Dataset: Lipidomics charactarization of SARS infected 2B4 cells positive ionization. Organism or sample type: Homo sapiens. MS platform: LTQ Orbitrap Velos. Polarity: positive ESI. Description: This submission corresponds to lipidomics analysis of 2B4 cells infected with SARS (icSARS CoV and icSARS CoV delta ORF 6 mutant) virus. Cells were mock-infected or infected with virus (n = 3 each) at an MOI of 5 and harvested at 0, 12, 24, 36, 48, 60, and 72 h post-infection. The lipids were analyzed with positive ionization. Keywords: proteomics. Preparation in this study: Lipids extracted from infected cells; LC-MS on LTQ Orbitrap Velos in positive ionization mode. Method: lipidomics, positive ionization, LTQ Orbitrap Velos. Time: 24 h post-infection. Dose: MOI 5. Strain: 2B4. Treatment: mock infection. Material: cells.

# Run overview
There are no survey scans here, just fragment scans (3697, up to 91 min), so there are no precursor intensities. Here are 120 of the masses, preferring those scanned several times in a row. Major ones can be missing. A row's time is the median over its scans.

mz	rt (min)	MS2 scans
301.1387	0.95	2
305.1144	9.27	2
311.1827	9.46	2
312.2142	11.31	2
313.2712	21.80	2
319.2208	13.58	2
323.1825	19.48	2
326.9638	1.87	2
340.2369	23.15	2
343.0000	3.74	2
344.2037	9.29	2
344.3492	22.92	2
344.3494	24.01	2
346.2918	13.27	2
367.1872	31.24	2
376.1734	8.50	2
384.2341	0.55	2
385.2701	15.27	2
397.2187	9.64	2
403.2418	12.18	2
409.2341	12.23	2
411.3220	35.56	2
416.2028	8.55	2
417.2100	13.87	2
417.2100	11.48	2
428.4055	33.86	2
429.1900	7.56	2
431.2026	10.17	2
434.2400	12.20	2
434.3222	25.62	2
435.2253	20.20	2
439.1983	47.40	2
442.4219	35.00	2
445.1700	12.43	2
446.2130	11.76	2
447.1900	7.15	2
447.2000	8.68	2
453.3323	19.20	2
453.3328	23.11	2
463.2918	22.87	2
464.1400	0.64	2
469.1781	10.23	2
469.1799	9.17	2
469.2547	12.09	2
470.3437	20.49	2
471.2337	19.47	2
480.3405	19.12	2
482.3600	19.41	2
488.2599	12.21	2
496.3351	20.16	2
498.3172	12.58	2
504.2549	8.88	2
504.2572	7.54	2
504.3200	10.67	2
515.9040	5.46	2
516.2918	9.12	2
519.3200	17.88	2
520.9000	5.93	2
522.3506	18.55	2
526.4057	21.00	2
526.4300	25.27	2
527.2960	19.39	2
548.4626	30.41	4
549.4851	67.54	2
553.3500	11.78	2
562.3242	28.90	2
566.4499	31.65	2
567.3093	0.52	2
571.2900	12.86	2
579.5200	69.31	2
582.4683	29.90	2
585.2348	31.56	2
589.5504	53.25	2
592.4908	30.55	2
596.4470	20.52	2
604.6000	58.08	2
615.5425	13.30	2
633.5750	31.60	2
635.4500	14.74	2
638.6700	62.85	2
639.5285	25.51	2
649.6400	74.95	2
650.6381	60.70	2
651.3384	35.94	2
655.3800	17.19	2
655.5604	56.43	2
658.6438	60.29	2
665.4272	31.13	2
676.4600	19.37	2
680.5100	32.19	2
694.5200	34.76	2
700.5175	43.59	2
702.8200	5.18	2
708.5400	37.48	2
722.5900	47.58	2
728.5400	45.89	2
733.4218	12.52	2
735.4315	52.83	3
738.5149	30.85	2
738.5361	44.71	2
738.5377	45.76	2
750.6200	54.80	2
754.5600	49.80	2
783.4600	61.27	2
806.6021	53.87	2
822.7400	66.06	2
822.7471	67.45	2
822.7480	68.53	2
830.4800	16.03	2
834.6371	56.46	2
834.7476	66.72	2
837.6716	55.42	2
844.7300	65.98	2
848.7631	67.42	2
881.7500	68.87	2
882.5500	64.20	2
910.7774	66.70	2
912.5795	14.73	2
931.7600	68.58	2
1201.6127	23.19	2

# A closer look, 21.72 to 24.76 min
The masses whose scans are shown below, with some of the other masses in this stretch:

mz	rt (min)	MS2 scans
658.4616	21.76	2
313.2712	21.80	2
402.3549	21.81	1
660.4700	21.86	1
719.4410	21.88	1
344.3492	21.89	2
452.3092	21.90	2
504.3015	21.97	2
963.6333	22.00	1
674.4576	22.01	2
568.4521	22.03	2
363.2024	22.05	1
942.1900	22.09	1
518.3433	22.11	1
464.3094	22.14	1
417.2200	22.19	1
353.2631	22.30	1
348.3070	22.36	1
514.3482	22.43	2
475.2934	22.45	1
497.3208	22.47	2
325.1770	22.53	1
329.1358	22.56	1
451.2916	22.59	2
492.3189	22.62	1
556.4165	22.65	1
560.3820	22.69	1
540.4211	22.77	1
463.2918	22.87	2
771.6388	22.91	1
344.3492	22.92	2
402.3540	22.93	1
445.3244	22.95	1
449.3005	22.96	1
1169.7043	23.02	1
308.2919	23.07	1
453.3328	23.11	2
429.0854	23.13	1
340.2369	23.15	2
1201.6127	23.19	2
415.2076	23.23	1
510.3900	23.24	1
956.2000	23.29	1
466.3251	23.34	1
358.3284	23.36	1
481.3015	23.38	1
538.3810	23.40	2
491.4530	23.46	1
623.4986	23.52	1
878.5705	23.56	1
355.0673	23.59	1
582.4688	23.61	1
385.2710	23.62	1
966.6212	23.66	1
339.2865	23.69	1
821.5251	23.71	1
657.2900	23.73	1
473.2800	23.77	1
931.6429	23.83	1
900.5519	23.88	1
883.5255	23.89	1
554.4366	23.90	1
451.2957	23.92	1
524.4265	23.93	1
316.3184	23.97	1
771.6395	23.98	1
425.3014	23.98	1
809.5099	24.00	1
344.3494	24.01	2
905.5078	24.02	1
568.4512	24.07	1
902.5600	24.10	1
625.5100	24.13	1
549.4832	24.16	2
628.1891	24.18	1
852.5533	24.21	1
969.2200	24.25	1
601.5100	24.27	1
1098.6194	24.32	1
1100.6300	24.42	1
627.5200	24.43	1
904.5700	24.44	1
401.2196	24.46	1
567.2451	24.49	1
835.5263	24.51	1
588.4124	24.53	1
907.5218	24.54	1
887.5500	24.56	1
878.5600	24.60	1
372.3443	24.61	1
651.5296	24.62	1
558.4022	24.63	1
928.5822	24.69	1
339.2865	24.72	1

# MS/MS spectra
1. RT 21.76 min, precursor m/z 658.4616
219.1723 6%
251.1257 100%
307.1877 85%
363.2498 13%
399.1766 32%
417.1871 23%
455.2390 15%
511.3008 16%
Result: Likely formula C39H60O7 ([M+NH4]+, ion C39H64NO7+). Class: Benzene and substituted derivatives.
Fragment ions: 219.1723 C15H23O+ | 251.1257 C14H19O4+ | 307.1877 C18H27O4+ | 363.2498 C22H35O4+ | 417.1871 C23H29O7+
Possible structures for C39H60O7 [M+NH4]+ (probability): CC(CO)(COC(=O)CCc1cc(C(C)(C)C)c(O)c(C(C)(C)C)c1)COC(=O)CCc1cc(C(C)(C)C)c(O)c(C(C)(C)C)c1 (in silico): 16% | not listed: 84%

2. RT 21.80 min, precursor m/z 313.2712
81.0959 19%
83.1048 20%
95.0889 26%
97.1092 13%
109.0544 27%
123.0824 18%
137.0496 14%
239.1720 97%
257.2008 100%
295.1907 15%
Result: Ion formula C19H37O3+; adduct and structure open. A better scan would help confirm this. Much of the strong signal is not assigned to this ion.

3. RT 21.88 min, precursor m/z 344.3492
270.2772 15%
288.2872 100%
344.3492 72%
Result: Ion formula probably C21H46NO2+.
Fragment ions: 270.2772 C17H36NO+ (loss of C4H10O) | 288.2872 C17H38NO2+ (loss of C4H8) | 344.3492 C21H46NO2+ precursor

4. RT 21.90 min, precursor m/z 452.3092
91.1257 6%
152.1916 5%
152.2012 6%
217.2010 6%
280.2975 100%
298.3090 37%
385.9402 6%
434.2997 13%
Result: A weak lead: LPE O-17:1, C22H46NO6P, [M+H]+. A better scan would help confirm this.
Fragment ions: 280.2975 C19H38N+ | 298.3090 C19H40NO+ | 434.2997 C22H45NO5P+ (loss of H2O)

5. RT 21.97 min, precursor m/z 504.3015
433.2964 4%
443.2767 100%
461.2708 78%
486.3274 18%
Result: Ion formula C23H48NNaO7P+; adduct and structure open. A better scan would help confirm this.

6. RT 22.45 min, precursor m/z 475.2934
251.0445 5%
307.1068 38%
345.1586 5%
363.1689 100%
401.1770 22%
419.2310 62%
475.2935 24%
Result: Likely formula C28H43O4P ([M+H]+, ion C28H44O4P+).
Fragment ions: 251.0445 C12H12O4P+ | 307.1068 C16H20O4P+ | 345.1586 C20H26O3P+ | 363.1689 C20H28O4P+ | 419.2310 C24H36O4P+ (loss of C4H8) | 475.2935 C28H44O4P+ precursor
Possible structures for C28H43O4P [M+H]+ (probability): bis(2,4-ditert-butylphenyl) hydrogen phosphate, CC(C)(C)c1ccc(OP(=O)(O)Oc2ccc(C(C)(C)C)cc2C(C)(C)C)c(C(C)(C)C)c1: 35% | not listed: 65%

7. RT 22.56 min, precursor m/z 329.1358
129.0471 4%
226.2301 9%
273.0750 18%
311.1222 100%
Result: Ion formula probably C19H21O5+.

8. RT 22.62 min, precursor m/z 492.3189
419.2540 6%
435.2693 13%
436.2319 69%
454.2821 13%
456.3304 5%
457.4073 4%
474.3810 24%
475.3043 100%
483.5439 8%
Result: Ion formula probably C28H47NO4P+. Another ion of the same compound would help confirm this. Much of the strong signal is not assigned to this ion.

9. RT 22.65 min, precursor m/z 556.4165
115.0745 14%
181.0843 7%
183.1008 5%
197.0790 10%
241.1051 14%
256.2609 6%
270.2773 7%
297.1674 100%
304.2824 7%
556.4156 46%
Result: Ion formula probably C31H58NO7+.
Fragment ions: 115.0745 C6H11O2+ | 181.0843 C10H13O3+ | 183.1008 C10H15O3+ | 197.0790 C10H13O4+ | 241.1051 C12H17O5+ | 256.2609 C16H34NO+ | 270.2773 C17H36NO+ | 297.1674 C16H25O5+ | 304.2824 C17H38NO3+ | 556.4156 C31H58NO7+ precursor

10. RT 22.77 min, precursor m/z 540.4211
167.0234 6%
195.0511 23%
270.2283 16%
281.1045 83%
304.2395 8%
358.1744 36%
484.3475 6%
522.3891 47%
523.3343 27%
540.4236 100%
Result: Ion formula probably C31H58NO6+. A better scan would help confirm this.

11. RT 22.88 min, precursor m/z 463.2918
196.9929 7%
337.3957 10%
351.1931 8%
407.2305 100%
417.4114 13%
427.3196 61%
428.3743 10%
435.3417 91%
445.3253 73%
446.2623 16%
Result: Ion formula probably C29H39N2O3+.

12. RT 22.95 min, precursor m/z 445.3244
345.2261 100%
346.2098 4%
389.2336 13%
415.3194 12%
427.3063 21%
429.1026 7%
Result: Formula candidates: C23H45N2O6+ 0.11.

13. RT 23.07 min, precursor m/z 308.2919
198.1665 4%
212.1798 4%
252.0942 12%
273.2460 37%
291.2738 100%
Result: Ion formula probably C20H38NO+. A better scan would help confirm this. Much of the strong signal is not assigned to this ion.

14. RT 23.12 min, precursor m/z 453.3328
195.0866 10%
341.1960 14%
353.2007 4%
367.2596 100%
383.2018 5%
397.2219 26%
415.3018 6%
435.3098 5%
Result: Ion formula probably C30H45O3+. A better scan would help confirm this.
Fragment ions: 367.2596 C25H35O2+ (loss of C5H10O)

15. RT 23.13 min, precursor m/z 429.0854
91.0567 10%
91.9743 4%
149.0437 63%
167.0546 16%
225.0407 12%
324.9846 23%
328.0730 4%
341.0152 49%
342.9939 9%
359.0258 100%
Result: Likely siloxane background ion.

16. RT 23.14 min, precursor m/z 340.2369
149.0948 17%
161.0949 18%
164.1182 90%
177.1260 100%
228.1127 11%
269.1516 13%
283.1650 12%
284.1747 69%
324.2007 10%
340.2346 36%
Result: C23H32O2, seen as [M]+. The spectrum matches 2,2`-Methylenebis(6-tert-butyl-p-cresol), Cc1cc(Cc2cc(C)cc(C(C)(C)C)c2O)c(O)c(C(C)(C)C)c1 (MSI level 2).
Fragment ions: 149.0948 C10H13O+ | 161.0949 C11H13O+ | 164.1182 C11H16O+• | 177.1260 C12H17O+ (*Cc1cc(C)cc(C(C)(C)C)c1O) | 228.1127 C15H16O2+• | 269.1516 C18H21O2+ (loss of C5H11) | 284.1747 C19H24O2+• | 340.2346 C23H32O2+ precursor

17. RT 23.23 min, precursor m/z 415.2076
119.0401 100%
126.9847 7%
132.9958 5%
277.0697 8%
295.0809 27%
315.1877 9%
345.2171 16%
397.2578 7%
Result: Ion formula probably C24H31O6+. A better scan would help confirm this. Much of the strong signal is not assigned to this ion.

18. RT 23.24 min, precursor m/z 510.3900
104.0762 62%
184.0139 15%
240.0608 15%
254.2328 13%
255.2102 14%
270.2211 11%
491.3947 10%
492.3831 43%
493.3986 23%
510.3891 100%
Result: Ion formula probably C26H57NO6P+. A better scan would help confirm this.

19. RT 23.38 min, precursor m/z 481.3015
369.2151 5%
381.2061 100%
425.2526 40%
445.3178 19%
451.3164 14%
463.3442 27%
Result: Formula candidates: C29H41N2O4+ 0.33.

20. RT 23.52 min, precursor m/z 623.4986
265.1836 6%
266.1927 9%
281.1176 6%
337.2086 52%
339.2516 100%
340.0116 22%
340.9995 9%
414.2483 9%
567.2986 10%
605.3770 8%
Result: Likely formula C41H68O5 ([M+H-H2O]+, ion C41H67O4+). A better scan would help confirm this.
Fragment ions: 339.2516 C20H35O4+

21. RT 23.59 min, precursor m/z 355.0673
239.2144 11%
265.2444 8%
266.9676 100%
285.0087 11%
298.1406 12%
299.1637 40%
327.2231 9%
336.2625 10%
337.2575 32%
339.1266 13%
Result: Likely siloxane background ion. A better scan would help confirm this.

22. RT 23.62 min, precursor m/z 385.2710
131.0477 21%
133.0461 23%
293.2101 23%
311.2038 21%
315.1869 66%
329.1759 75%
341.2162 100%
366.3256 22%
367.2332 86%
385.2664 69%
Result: No annotation.

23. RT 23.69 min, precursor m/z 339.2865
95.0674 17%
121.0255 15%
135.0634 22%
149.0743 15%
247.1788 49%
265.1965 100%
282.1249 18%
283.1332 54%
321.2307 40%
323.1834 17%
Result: Ion formula C21H39O3+; adduct and structure open. A better scan would help confirm this. Much of the strong signal is not assigned to this ion.

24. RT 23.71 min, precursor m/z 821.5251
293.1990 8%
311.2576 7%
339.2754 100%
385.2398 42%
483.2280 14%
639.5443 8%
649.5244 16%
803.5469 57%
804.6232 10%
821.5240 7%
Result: Ion formula probably C46H78O10P+. A better scan would help confirm this. Much of the strong signal is not assigned to this ion.

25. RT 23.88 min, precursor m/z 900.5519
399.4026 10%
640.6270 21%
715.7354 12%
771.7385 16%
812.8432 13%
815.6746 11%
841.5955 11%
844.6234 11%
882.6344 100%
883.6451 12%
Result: Ion formula probably C47H83NO13P+. Another ion of the same compound would help confirm this. Much of the strong signal is not assigned to this ion.

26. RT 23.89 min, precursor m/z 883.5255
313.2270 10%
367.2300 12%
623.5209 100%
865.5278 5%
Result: A weak lead: PI 38:6, C47H79O13P, [M+H]+. A better scan would help confirm this.
Fragment ions: 367.2300 C17H35O8+ | 623.5209 C38H71O6+

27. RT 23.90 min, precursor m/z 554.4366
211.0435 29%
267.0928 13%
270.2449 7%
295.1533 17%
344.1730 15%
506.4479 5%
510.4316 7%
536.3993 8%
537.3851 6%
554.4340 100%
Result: Ion formula probably C32H60NO6+. A better scan would help confirm this.

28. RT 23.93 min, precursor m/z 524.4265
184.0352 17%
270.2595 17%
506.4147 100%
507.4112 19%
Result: Ion formula probably C31H58NO5+. A better scan would help confirm this.
Fragment ions: 184.0352 C8H8O5+• | 506.4147 C31H56NO4+ (loss of H2O)

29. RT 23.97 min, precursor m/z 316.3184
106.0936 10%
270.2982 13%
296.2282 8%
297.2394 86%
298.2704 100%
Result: Ion formula probably C19H42NO2+.

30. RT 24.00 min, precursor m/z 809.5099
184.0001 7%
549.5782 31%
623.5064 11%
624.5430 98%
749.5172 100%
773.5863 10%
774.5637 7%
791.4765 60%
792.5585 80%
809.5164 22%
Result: Ion formula probably C41H78O13P+. A better scan would help confirm this.

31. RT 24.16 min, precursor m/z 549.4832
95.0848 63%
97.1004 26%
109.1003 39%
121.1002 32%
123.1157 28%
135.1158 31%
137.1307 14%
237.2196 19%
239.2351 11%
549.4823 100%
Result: Likely formula C35H66O5 ([M+H-H2O]+, ion C35H65O4+).
Fragment ions: 95.0848 C7H11+ | 97.1004 C7H13+ | 109.1003 C8H13+ | 121.1002 C9H13+ | 123.1157 C9H15+ | 135.1158 C10H15+ | 137.1307 C10H17+ | 237.2196 C16H29O+ | 239.2351 C16H31O+ | 549.4823 C35H65O4+ precursor

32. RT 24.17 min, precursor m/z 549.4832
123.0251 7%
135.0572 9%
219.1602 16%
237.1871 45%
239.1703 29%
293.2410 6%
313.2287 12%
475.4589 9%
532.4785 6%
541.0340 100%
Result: Ion formula C35H65O4+; adduct and structure open. A better scan would help confirm this.

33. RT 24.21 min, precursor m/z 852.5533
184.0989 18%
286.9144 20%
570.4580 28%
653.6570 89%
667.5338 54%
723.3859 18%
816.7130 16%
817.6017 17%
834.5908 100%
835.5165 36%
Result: Ion formula probably C43H83NO13P+. A better scan would help confirm this. Much of the strong signal is not assigned to this ion.

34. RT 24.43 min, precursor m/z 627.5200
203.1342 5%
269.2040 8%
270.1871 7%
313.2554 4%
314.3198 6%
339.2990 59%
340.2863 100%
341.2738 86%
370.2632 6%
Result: Ion formula probably C41H69O4+. The selected precursor is its M+2 isotope peak.

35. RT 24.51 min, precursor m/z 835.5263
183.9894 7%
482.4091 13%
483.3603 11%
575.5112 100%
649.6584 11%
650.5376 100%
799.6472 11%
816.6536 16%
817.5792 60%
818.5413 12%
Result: Ion formula probably C48H76NaO10+.
Fragment ions: 482.4091 C33H54O2+• | 575.5112 C39H68NaO+

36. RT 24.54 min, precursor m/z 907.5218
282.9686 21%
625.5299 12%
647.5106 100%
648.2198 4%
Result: Likely formula C47H81O13P ([M+Na]+, ion C47H81NaO13P+). A better scan would help confirm this.

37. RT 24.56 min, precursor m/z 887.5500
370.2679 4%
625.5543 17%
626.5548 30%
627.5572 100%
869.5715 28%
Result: A weak lead: PI 38:5, C47H81O13P, [M+H]+. The selected precursor is its M+2 isotope peak.

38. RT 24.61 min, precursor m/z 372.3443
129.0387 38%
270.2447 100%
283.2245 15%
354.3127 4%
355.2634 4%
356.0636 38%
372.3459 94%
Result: Ion formula probably C22H46NO3+. A better scan would help confirm this.

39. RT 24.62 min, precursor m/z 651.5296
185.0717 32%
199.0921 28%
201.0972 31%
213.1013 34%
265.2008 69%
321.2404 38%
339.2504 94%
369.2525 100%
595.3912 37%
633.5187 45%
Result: Ion formula C43H71O4+; adduct and structure open. A better scan would help confirm this. Much of the strong signal is not assigned to this ion.

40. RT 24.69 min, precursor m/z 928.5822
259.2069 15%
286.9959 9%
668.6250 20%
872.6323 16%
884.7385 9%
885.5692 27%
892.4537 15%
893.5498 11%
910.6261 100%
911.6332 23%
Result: Ion formula probably C49H87NO13P+.

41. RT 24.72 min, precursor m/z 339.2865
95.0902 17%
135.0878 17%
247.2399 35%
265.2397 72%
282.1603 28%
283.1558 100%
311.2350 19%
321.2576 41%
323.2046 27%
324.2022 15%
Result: Ion formula C21H39O3+; adduct and structure open. A better scan would help confirm this. Much of the strong signal is not assigned to this ion.

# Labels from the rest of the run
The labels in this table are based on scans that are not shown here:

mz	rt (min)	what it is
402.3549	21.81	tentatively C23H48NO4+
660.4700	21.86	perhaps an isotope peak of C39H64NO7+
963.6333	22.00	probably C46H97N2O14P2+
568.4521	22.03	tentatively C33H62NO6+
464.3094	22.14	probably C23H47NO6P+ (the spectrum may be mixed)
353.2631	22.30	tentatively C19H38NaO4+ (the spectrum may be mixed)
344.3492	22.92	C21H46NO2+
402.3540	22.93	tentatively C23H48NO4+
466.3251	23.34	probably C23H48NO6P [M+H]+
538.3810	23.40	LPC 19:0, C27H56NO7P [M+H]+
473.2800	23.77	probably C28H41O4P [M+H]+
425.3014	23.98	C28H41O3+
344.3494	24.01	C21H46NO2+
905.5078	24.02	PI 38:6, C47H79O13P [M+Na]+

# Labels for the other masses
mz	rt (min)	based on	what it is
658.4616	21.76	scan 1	probably C39H60O7 [M+NH4]+
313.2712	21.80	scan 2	probably C19H37O3+ (the spectrum may be mixed)
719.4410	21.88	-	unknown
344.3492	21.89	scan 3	tentatively C21H46NO2+
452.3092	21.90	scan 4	tentatively LPE O-17:1, C22H46NO6P [M+H]+
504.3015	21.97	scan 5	probably C23H48NNaO7P+
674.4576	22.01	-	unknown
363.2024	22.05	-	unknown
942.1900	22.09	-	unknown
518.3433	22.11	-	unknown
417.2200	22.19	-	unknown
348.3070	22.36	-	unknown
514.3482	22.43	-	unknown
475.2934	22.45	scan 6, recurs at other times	probably C28H43O4P [M+H]+ (perhaps background, or a peak's tail)
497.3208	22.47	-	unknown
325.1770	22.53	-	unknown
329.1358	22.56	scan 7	tentatively C19H21O5+
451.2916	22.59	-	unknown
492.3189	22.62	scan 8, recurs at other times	tentatively C28H47NO4P+ (the spectrum may be mixed) (perhaps background, or a peak's tail)
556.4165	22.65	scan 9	tentatively C31H58NO7+
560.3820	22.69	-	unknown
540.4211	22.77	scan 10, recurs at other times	tentatively C31H58NO6+ (perhaps background, or a peak's tail)
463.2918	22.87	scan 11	tentatively C29H39N2O3+
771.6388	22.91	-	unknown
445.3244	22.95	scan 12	unknown
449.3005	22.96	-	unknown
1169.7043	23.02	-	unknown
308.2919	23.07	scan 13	tentatively C20H38NO+ (the spectrum may be mixed)
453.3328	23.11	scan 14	tentatively C30H45O3+
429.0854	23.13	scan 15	probably a siloxane background ion
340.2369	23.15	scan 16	putatively 2,2`-Methylenebis(6-tert-butyl-p-cresol), C23H32O2 [M]+, usually a lab contaminant
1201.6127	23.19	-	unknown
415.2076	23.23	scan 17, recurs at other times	tentatively C24H31O6+ (the spectrum may be mixed) (perhaps background, or a peak's tail)
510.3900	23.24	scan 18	tentatively C26H57NO6P+
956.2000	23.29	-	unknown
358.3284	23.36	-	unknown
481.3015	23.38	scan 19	unknown
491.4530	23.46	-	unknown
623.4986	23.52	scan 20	probably C41H68O5 [M+H-H2O]+
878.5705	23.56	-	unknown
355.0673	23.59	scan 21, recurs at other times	probably a siloxane background ion (perhaps background, or a peak's tail)
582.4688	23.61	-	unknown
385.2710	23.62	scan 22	unknown
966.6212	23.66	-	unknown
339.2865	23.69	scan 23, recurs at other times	probably C21H39O3+ (the spectrum may be mixed) (perhaps background, or a peak's tail)
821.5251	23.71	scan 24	tentatively C46H78O10P+ (the spectrum may be mixed)
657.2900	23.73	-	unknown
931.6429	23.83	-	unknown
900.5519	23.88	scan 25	tentatively C47H83NO13P+ (the spectrum may be mixed)
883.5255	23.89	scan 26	tentatively PI 38:6, C47H79O13P [M+H]+
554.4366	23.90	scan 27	tentatively C32H60NO6+
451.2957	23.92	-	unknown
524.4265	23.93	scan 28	tentatively C31H58NO5+
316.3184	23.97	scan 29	tentatively C19H42NO2+
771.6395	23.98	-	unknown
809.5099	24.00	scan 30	tentatively C41H78O13P+
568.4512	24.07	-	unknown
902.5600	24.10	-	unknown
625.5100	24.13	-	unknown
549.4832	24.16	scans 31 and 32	probably C35H66O5 [M+H-H2O]+
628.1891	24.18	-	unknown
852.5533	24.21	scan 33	tentatively C43H83NO13P+ (the spectrum may be mixed)
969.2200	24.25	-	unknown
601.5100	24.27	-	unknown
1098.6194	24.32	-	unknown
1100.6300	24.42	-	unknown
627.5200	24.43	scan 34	perhaps an isotope peak of C41H69O4+
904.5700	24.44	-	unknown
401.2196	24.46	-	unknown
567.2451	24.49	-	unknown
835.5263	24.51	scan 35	tentatively C48H76NaO10+
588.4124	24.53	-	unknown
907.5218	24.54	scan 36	probably C47H81O13P [M+Na]+
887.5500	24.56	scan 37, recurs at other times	perhaps an isotope peak of C47H82O13P+ (perhaps background, or a peak's tail)
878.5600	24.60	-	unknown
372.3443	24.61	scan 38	tentatively C22H46NO3+
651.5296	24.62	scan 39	probably C43H71O4+ (the spectrum may be mixed)
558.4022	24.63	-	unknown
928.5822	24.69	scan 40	tentatively C49H87NO13P+
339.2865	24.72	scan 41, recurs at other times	probably C21H39O3+ (the spectrum may be mixed) (perhaps background, or a peak's tail)